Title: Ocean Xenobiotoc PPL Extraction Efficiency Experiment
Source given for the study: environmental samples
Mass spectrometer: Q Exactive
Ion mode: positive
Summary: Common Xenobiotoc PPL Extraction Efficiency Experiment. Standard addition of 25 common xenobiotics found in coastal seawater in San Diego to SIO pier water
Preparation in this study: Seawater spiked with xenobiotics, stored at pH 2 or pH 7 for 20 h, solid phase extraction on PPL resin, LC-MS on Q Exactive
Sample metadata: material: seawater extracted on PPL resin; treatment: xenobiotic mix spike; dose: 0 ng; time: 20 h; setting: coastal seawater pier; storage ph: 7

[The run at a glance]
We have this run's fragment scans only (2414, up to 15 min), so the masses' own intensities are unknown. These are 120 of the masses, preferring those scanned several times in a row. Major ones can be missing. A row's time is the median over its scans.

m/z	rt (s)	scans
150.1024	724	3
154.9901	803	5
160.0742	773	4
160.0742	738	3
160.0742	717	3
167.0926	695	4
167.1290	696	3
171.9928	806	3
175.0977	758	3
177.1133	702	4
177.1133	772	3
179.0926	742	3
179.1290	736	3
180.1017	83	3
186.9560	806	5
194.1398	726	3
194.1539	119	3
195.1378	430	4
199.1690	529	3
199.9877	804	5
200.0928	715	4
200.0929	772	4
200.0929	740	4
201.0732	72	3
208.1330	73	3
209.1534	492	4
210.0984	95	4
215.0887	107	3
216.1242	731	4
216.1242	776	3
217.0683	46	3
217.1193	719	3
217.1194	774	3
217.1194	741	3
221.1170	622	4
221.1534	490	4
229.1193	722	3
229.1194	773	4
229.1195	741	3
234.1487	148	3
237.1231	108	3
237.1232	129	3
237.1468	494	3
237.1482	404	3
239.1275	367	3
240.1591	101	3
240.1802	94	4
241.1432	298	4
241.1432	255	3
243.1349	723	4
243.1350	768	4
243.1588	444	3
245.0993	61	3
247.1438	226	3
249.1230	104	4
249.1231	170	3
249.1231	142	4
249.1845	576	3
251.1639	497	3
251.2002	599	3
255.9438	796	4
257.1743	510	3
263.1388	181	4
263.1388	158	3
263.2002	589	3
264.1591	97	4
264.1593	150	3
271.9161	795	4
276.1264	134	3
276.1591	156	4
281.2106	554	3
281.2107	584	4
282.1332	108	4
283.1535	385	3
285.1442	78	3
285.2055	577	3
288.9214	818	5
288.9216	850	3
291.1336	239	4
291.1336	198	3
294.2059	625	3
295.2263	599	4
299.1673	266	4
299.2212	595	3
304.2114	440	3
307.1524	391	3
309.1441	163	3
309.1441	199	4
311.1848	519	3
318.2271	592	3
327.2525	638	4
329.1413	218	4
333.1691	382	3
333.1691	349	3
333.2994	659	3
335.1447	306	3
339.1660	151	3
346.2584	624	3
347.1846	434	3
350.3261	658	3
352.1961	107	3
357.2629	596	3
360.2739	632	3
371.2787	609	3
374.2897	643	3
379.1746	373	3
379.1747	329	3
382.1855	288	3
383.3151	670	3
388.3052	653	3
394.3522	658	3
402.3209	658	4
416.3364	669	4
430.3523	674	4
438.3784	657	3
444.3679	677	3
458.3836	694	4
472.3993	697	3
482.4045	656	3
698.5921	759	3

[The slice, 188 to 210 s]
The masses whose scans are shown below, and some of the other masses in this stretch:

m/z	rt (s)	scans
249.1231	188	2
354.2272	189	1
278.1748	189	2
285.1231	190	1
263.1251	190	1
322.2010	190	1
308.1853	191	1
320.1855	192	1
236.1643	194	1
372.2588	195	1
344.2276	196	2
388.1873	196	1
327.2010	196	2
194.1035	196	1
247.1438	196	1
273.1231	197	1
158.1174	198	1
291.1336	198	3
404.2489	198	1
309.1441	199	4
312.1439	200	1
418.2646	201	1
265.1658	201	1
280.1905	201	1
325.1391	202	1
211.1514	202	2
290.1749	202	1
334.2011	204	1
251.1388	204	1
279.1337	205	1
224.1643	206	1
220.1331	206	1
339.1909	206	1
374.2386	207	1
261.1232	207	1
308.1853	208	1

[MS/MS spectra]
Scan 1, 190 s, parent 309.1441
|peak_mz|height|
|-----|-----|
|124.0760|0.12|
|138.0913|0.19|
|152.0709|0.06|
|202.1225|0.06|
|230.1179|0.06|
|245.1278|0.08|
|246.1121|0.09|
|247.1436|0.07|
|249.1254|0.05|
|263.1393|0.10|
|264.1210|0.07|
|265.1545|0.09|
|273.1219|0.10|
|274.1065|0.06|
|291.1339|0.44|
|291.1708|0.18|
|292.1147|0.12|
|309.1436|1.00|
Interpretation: Composition C15H21N2O5+; not identified further. (p = 0.99).
Peaks: 124.0760 C7H10NO+ | 138.0913 C8H12NO+ | 152.0709 C8H10NO2+ | 202.1225 C13H16NO+ | 230.1179 C14H16NO2+ (loss of CH5NO3) | 246.1121 C14H16NO3+ (loss of CH5NO2) | 263.1393 C14H19N2O3+ (loss of CH2O2) | 265.1545 C14H21N2O3+ (loss of CO2) | 291.1339 C15H19N2O4+ (loss of H2O) | 309.1436 C15H21N2O5+ precursor

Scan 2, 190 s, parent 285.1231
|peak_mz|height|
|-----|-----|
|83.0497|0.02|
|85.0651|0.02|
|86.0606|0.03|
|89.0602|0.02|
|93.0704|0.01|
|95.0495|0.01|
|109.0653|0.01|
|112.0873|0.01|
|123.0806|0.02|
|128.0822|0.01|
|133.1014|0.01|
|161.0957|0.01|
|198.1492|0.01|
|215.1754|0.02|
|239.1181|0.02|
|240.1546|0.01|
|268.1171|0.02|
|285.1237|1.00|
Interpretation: Likely formula C16H16N2O3 ([M+H]+, ion C16H17N2O3+). (p = 0.75).
Peaks: 83.0497 C5H7O+ | 85.0651 C5H9O+ | 86.0606 C4H8NO+ | 93.0704 C7H9+ | 95.0495 C6H7O+ | 109.0653 C7H9O+ | 161.0957 C11H13O+ | 239.1181 C15H15N2O+ (loss of CH2O2) | 285.1237 C16H17N2O3+ precursor

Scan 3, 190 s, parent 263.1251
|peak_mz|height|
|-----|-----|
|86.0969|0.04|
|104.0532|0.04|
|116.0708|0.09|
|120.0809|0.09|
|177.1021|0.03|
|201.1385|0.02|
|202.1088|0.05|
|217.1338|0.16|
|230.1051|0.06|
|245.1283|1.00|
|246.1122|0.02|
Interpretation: Small ions: 120.0809 C8H10N+, 116.0708 C5H10NO2+.

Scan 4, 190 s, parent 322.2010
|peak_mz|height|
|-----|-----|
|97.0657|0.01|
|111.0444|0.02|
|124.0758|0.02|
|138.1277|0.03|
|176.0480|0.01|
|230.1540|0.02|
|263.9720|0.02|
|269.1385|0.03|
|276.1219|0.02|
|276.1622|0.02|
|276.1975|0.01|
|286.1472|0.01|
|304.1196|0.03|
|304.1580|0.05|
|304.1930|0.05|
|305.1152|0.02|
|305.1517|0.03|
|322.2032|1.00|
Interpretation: Composition C18H28NO4+; not identified further.

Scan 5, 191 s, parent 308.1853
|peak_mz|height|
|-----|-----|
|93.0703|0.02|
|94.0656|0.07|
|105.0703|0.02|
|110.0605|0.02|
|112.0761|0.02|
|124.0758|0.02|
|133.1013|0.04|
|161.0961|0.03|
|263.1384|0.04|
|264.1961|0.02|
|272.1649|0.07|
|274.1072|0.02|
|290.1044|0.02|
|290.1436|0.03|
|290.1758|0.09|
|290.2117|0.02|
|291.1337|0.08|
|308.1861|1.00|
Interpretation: Composition C17H26NO4+; not identified further. (p = 0.99).
Peaks: 93.0703 C7H9+ | 94.0656 C6H8N+ | 105.0703 C8H9+ | 110.0605 C6H8NO+ | 112.0761 C6H10NO+ | 124.0758 C7H10NO+ | 161.0961 C11H13O+ | 264.1961 C16H26NO2+ (loss of CO2) | 272.1649 C17H22NO2+ (loss of 2 H2O) | 290.1758 C17H24NO3+ (loss of H2O) | 308.1861 C17H26NO4+ precursor

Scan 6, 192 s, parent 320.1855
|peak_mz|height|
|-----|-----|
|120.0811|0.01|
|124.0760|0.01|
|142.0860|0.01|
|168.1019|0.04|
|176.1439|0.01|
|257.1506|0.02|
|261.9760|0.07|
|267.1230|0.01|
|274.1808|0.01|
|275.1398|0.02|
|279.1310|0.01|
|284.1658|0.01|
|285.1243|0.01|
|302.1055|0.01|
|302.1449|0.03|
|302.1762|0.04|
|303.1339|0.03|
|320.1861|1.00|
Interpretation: Ion formula probably C18H26NO4+.

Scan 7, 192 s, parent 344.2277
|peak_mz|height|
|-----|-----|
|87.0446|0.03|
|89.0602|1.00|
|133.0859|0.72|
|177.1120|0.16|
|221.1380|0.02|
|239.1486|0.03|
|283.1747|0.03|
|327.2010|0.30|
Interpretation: [M+NH4]+ of C14H30O8: heptaethylene glycol, OCCOCCOCCOCCOCCOCCOCCO. (p = 0.96). Likely class: Organooxygen compounds.
Chance of each structure for C14H30O8 [M+NH4]+: heptaethylene glycol, OCCOCCOCCOCCOCCOCCOCCO, p=96% | something else, p=4%
Peaks: 89.0602 C4H9O2+ from *CCOCCO | 177.1120 C8H17O4+ from *CCOCCOCCOCCO

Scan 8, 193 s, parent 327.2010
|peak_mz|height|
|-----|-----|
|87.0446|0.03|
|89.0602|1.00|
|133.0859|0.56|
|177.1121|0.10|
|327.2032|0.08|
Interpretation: Appears at about the same time as scan 7, and the two masses fit one molecule, C14H30O8, as [M+NH4]+ there and [M+H]+ here. So this ion is probably C14H31O8+.
Peaks: 89.0602 C4H9O2+ | 177.1121 C8H17O4+ | 327.2032 C14H31O8+ precursor

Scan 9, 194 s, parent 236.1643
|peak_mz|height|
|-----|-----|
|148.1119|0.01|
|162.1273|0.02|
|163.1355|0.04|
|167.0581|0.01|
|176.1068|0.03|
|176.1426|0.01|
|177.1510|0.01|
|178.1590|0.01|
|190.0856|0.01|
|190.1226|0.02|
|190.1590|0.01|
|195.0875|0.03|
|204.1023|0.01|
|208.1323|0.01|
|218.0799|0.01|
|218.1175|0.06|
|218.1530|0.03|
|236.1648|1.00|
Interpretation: Ion formula probably C14H22NO2+. (p = 0.67).
Peaks: 148.1119 C10H14N+ (loss of C4H8O2) | 162.1273 C11H16N+ (loss of C3H6O2) | 163.1355 C11H17N+• | 176.1068 C11H14NO+ (loss of C3H8O) | 177.1510 C12H19N+• | 178.1590 C12H20N+ (loss of C2H2O2) | 190.1226 C12H16NO+ (loss of C2H6O) | 190.1590 C13H20N+ (loss of CH2O2) | 236.1648 C14H22NO2+ precursor

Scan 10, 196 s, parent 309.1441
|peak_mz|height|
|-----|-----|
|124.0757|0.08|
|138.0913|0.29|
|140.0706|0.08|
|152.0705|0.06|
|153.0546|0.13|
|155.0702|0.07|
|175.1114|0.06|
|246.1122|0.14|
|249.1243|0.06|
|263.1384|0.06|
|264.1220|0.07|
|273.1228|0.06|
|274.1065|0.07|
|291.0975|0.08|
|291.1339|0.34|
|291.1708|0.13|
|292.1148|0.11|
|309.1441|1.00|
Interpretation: Composition C15H21N2O5+; not identified further. (p = 0.99).
Peaks: 124.0757 C7H10NO+ | 138.0913 C8H12NO+ | 140.0706 C7H10NO2+ | 152.0705 C8H10NO2+ | 153.0546 C8H9O3+ | 155.0702 C8H11O3+ | 175.1114 C12H15O+ | 246.1122 C14H16NO3+ (loss of CH5NO2) | 249.1243 C13H17N2O3+ (loss of C2H4O2) | 291.1339 C15H19N2O4+ (loss of H2O) | 309.1441 C15H21N2O5+ precursor

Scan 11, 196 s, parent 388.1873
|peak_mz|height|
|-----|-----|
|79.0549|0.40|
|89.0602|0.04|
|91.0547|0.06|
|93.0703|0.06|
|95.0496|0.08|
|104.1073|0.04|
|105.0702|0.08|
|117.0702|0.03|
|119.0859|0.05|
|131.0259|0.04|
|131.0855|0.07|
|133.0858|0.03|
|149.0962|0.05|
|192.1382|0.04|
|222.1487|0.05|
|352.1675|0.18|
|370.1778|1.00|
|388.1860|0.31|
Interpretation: Neutral losses: H2O to 370.1778, 2 H2O to 352.1675. Ranked ion formulas (unconfirmed): C18H31NO6P+ 0.54; C20H26N3O5+ 0.17. Top candidate: [M+H]+ of C18H30NO6P. If C18H31NO6P+: peaks explained: 370.1778 C18H29NO5P+, 352.1675 C18H27NO4P+, 222.1487 C13H20NO2+, 149.0962 C10H13O+, 131.0855 C10H11+, 119.0859 C9H11+, 105.0702 C8H9+, 95.0496 C6H7O+, 93.0703 C7H9+, 91.0547 C7H7+, 89.0602 C4H9O2+, 79.0549 C6H7+.

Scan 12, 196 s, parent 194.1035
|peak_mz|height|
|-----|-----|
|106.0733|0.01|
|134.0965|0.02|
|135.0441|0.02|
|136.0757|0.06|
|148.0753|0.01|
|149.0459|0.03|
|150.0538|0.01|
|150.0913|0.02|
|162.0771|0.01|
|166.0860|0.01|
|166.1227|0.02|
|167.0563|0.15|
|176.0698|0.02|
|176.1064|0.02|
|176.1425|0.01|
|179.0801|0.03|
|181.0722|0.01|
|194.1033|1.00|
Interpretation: Likely siloxane background ion. (p = 0.95)

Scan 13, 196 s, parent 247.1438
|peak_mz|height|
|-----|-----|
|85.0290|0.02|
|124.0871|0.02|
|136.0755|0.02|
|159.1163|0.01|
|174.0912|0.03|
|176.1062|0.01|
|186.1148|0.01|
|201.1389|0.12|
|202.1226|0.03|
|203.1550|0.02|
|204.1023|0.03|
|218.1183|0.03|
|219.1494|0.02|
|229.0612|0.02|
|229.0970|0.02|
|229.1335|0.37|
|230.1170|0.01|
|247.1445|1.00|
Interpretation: Composition C14H19N2O2+; not identified further. (p = 0.99).
Peaks: 85.0290 C4H5O2+ | 136.0755 C8H10NO+ | 174.0912 C11H12NO+ (loss of C3H7NO) | 201.1389 C13H17N2+ (loss of CH2O2) | 202.1226 C13H16NO+ (loss of CH3NO) | 203.1550 C13H19N2+ (loss of CO2) | 204.1023 C12H14NO2+ (loss of C2H5N) | 218.1183 C13H16NO2+ (loss of CH3N) | 219.1494 C13H19N2O+ (loss of CO) | 229.1335 C14H17N2O+ (loss of H2O) | 247.1445 C14H19N2O2+ precursor

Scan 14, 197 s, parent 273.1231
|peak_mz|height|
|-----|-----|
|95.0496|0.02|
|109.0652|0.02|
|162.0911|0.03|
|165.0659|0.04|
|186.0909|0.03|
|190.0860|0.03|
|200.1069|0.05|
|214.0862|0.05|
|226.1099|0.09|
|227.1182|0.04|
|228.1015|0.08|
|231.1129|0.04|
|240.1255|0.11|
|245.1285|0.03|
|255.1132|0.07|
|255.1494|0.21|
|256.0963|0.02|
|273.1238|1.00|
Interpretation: Composition C15H17N2O3+; not identified further. (p = 0.99).
Peaks: 95.0496 C6H7O+ | 109.0652 C7H9O+ | 162.0911 C10H12NO+ | 165.0659 C8H9N2O2+ | 186.0909 C12H12NO+ (loss of C3H5NO2) | 190.0860 C11H12NO2+ (loss of C4H5NO) | 200.1069 C13H14NO+ (loss of C2H3NO2) | 214.0862 C13H12NO2+ (loss of C2H5NO) | 226.1099 C14H14N2O+• | 227.1182 C14H15N2O+ (loss of CH2O2) | 228.1015 C14H14NO2+ (loss of CH3NO) | 231.1129 C13H15N2O2+ (loss of C2H2O) | 245.1285 C14H17N2O2+ (loss of CO) | 255.1132 C15H15N2O2+ (loss of H2O) | 273.1238 C15H17N2O3+ precursor

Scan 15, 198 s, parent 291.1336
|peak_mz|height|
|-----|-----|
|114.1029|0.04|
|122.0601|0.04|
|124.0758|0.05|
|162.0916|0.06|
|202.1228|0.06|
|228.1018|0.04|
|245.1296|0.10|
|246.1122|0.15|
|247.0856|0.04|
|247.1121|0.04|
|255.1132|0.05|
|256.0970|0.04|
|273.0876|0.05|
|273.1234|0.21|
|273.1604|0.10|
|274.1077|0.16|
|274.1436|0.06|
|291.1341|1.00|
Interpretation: Composition C15H19N2O4+; not identified further. (p = 1.00).
Peaks: 122.0601 C7H8NO+ | 124.0758 C7H10NO+ | 162.0916 C10H12NO+ | 202.1228 C13H16NO+ (loss of C2H3NO3) | 228.1018 C14H14NO2+ (loss of CH5NO2) | 245.1296 C14H17N2O2+ (loss of CH2O2) | 246.1122 C14H16NO3+ (loss of CH3NO) | 255.1132 C15H15N2O2+ (loss of 2 H2O) | 256.0970 C15H14NO3+ (loss of H2O + NH3) | 273.1234 C15H17N2O3+ (loss of H2O) | 274.1077 C15H16NO4+ (loss of NH3) | 291.1341 C15H19N2O4+ precursor

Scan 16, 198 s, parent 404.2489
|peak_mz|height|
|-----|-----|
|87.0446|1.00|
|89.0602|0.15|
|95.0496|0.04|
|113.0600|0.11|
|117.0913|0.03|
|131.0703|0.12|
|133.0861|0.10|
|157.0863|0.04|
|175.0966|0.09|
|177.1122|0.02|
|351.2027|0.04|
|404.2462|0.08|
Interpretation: Ion formula probably C16H38NO10+. This ion alone may not settle the call. (p = 0.86).
Peaks: 87.0446 C4H7O2+ | 89.0602 C4H9O2+ | 113.0600 C6H9O2+ | 131.0703 C6H11O3+ | 175.0966 C8H15O4+ | 351.2027 C16H31O8+ (loss of 2 H2O + NH3) | 404.2462 C16H38NO10+ precursor

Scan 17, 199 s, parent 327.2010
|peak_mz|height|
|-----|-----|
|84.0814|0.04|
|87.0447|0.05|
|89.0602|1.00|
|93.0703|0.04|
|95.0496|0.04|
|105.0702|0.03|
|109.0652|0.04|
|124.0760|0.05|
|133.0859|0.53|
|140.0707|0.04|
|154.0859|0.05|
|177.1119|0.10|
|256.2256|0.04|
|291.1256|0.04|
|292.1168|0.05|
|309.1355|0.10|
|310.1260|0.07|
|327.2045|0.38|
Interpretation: Appears at about the same time as scan 7, and the two masses fit one molecule, C14H30O8, as [M+NH4]+ there and [M+H]+ here. [M+H]+ of C14H30O8; probably heptaethylene glycol, OCCOCCOCCOCCOCCOCCOCCO or a near isomer. (p = 0.70).
Chance of each structure for C14H30O8 [M+H]+: heptaethylene glycol, OCCOCCOCCOCCOCCOCCOCCO, p=47% | something else, p=53%
Peaks: 87.0447 C4H7O2+ | 89.0602 C4H9O2+ | 95.0496 C6H7O+ | 177.1119 C8H17O4+ | 327.2045 C14H31O8+ precursor

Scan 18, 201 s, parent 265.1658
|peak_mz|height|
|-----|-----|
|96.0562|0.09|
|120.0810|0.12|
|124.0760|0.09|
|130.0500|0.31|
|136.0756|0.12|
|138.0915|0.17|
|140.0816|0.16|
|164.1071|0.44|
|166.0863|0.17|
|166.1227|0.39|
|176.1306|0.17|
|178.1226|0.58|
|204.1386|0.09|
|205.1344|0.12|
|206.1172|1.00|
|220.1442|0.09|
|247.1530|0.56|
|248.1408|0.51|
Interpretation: Neutral losses: NH3 to 248.1408. Small ions: 166.1227 C10H16NO+, 164.1071 C10H14NO+, 138.0915 C8H12NO+, 136.0756 C8H10NO+, 124.0760 C7H10NO+, 120.0810 C8H10N+, 96.0562 C4H6N3+.

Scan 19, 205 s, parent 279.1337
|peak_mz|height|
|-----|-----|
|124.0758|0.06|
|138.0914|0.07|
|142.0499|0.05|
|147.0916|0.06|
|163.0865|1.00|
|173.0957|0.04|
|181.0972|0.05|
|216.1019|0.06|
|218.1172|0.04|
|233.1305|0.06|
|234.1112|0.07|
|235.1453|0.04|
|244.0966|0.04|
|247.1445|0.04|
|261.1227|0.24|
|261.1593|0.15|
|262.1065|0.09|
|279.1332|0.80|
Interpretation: Ion formula probably C14H19N2O4+. (p = 0.89).
Peaks: 124.0758 C7H10NO+ | 138.0914 C8H12NO+ | 142.0499 C6H8NO3+ | 147.0916 C9H11N2+ | 163.0865 C9H11N2O+ | 181.0972 C9H13N2O2+ (loss of C5H6O2) | 216.1019 C13H14NO2+ (loss of CH5NO2) | 235.1453 C13H19N2O2+ (loss of CO2) | 279.1332 C14H19N2O4+ precursor

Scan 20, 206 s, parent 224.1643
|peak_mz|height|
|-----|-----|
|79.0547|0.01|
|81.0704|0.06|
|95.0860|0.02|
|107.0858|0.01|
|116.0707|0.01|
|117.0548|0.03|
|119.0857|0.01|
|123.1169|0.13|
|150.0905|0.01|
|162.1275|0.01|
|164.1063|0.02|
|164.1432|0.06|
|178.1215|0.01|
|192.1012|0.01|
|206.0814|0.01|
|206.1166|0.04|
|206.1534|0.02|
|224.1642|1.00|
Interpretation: Ion formula probably C13H22NO2+. (p = 0.89).
Peaks: 79.0547 C6H7+ | 81.0704 C6H9+ | 95.0860 C7H11+ | 107.0858 C8H11+ | 116.0707 C5H10NO2+ | 119.0857 C9H11+ | 123.1169 C9H15+ | 162.1275 C11H16N+ (loss of C2H6O2) | 164.1432 C11H18N+ (loss of C2H4O2) | 206.1534 C13H20NO+ (loss of H2O) | 224.1642 C13H22NO2+ precursor

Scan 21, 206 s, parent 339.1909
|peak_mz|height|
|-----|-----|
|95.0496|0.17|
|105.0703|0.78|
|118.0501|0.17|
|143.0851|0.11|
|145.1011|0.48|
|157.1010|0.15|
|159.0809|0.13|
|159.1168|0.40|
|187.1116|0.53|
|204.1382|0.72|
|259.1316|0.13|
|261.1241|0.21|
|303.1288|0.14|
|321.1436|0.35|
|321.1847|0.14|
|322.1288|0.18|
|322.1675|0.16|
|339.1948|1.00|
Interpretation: Ranked ion formulas (unconfirmed): C17H27N2O5+ 0.90. Top candidate: [M+H]+ of C17H26N2O5. If C17H27N2O5+: peaks explained: 261.1241 C14H17N2O3+, 204.1382 C13H18NO+, 187.1116 C13H15O+, 159.1168 C12H15+, 159.0809 C11H11O+, 157.1010 C12H13+, 145.1011 C11H13+, 143.0851 C11H11+, 118.0501 C4H8NO3+, 105.0703 C8H9+, 95.0496 C6H7O+.

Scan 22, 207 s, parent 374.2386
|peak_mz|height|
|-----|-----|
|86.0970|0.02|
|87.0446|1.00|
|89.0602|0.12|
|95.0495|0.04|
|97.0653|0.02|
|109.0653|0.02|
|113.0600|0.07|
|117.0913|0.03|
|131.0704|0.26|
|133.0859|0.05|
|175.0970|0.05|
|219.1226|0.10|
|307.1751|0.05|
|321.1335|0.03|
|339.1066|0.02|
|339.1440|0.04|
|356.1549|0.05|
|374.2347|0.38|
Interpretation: Ion formula probably C15H36NO9+. (p = 0.66).
Chance of each structure for C15H32O9 [M+NH4]+: COC(O)COCCOCCOCCOCCOCCOCCO, p=41% | something else, p=59%
Peaks: 87.0446 C4H7O2+ | 89.0602 C4H9O2+ | 113.0600 C6H9O2+ | 131.0704 C6H11O3+ | 175.0970 C8H15O4+ | 307.1751 C14H27O7+

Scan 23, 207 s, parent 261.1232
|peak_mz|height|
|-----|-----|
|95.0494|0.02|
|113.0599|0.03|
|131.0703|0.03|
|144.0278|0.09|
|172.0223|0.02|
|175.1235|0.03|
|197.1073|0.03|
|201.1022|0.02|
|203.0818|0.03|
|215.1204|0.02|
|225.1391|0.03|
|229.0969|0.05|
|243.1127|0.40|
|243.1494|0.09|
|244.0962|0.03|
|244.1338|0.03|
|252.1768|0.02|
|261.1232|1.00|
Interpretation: Ion formula probably C14H17N2O3+. A better scan would help confirm this. (p = 0.90).
Peaks: 95.0494 C6H7O+ | 113.0599 C6H9O2+ | 131.0703 C6H11O3+ | 175.1235 C11H15N2+ (loss of C3H2O3) | 197.1073 C13H13N2+ (loss of CH2O2 + H2O) | 201.1022 C12H13N2O+ (loss of C2H4O2) | 203.0818 C11H11N2O2+ (loss of C3H6O) | 229.0969 C13H13N2O2+ (loss of CH4O) | 243.1127 C14H15N2O2+ (loss of H2O) | 261.1232 C14H17N2O3+ precursor

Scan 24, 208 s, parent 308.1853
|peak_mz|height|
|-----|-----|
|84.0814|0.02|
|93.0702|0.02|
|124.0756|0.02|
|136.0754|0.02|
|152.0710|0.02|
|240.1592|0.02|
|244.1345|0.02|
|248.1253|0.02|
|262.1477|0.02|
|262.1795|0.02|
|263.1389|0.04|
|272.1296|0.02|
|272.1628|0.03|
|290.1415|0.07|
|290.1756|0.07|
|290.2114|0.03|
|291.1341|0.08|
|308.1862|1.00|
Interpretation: Likely formula C17H25NO4 ([M+H]+, ion C17H26NO4+). (p = 0.72).
Peaks: 84.0814 C5H10N+ | 93.0702 C7H9+ | 124.0756 C7H10NO+ | 136.0754 C8H10NO+ | 152.0710 C8H10NO2+ | 240.1592 C13H22NO3+ (loss of C4H4O) | 244.1345 C15H18NO2+ | 290.1756 C17H24NO3+ (loss of H2O) | 308.1862 C17H26NO4+ precursor

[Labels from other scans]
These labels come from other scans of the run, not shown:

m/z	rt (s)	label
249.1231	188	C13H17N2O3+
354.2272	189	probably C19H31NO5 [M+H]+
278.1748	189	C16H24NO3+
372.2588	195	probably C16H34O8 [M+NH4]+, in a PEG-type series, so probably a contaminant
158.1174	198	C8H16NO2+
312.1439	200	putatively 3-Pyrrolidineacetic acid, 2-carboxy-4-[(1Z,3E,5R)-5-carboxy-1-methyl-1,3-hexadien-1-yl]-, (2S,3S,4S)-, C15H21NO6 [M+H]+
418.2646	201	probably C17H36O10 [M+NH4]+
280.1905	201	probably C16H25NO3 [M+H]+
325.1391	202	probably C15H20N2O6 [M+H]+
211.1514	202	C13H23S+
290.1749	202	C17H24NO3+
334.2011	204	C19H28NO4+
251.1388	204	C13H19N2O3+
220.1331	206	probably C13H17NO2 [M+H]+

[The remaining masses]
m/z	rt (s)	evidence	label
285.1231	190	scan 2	probably C16H16N2O3 [M+H]+
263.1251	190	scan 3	unassigned
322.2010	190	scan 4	probably C18H28NO4+
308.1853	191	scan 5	C17H26NO4+
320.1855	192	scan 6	tentatively C18H26NO4+
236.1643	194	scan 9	tentatively C14H22NO2+
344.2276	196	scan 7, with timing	probably [M+NH4]+ of the molecule that gives 327.2010 (likely heptaethylene glycol or an isomer), usually a lab contaminant
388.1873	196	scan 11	unassigned
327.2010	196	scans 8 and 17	likely heptaethylene glycol or an isomer, C14H30O8 [M+H]+, usually a lab contaminant
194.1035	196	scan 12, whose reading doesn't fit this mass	unassigned
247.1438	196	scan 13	C14H19N2O2+
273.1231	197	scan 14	C15H17N2O3+
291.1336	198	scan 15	C15H19N2O4+
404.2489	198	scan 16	tentatively C16H38NO10+
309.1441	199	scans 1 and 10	C15H21N2O5+
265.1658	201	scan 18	unassigned
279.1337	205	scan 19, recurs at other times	tentatively C14H19N2O4+ (perhaps background, or a peak's tail)
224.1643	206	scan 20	tentatively C13H22NO2+
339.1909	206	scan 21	unassigned
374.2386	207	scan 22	tentatively C15H36NO9+
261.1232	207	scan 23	tentatively C14H17N2O3+
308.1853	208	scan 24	probably C17H25NO4 [M+H]+

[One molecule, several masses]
- At 196 s, 2 masses probably come from one molecule, likely heptaethylene glycol or an isomer (C14H30O8), usually a lab contaminant: 327.2010 [M+H]+ and 344.2276 [M+NH4]+.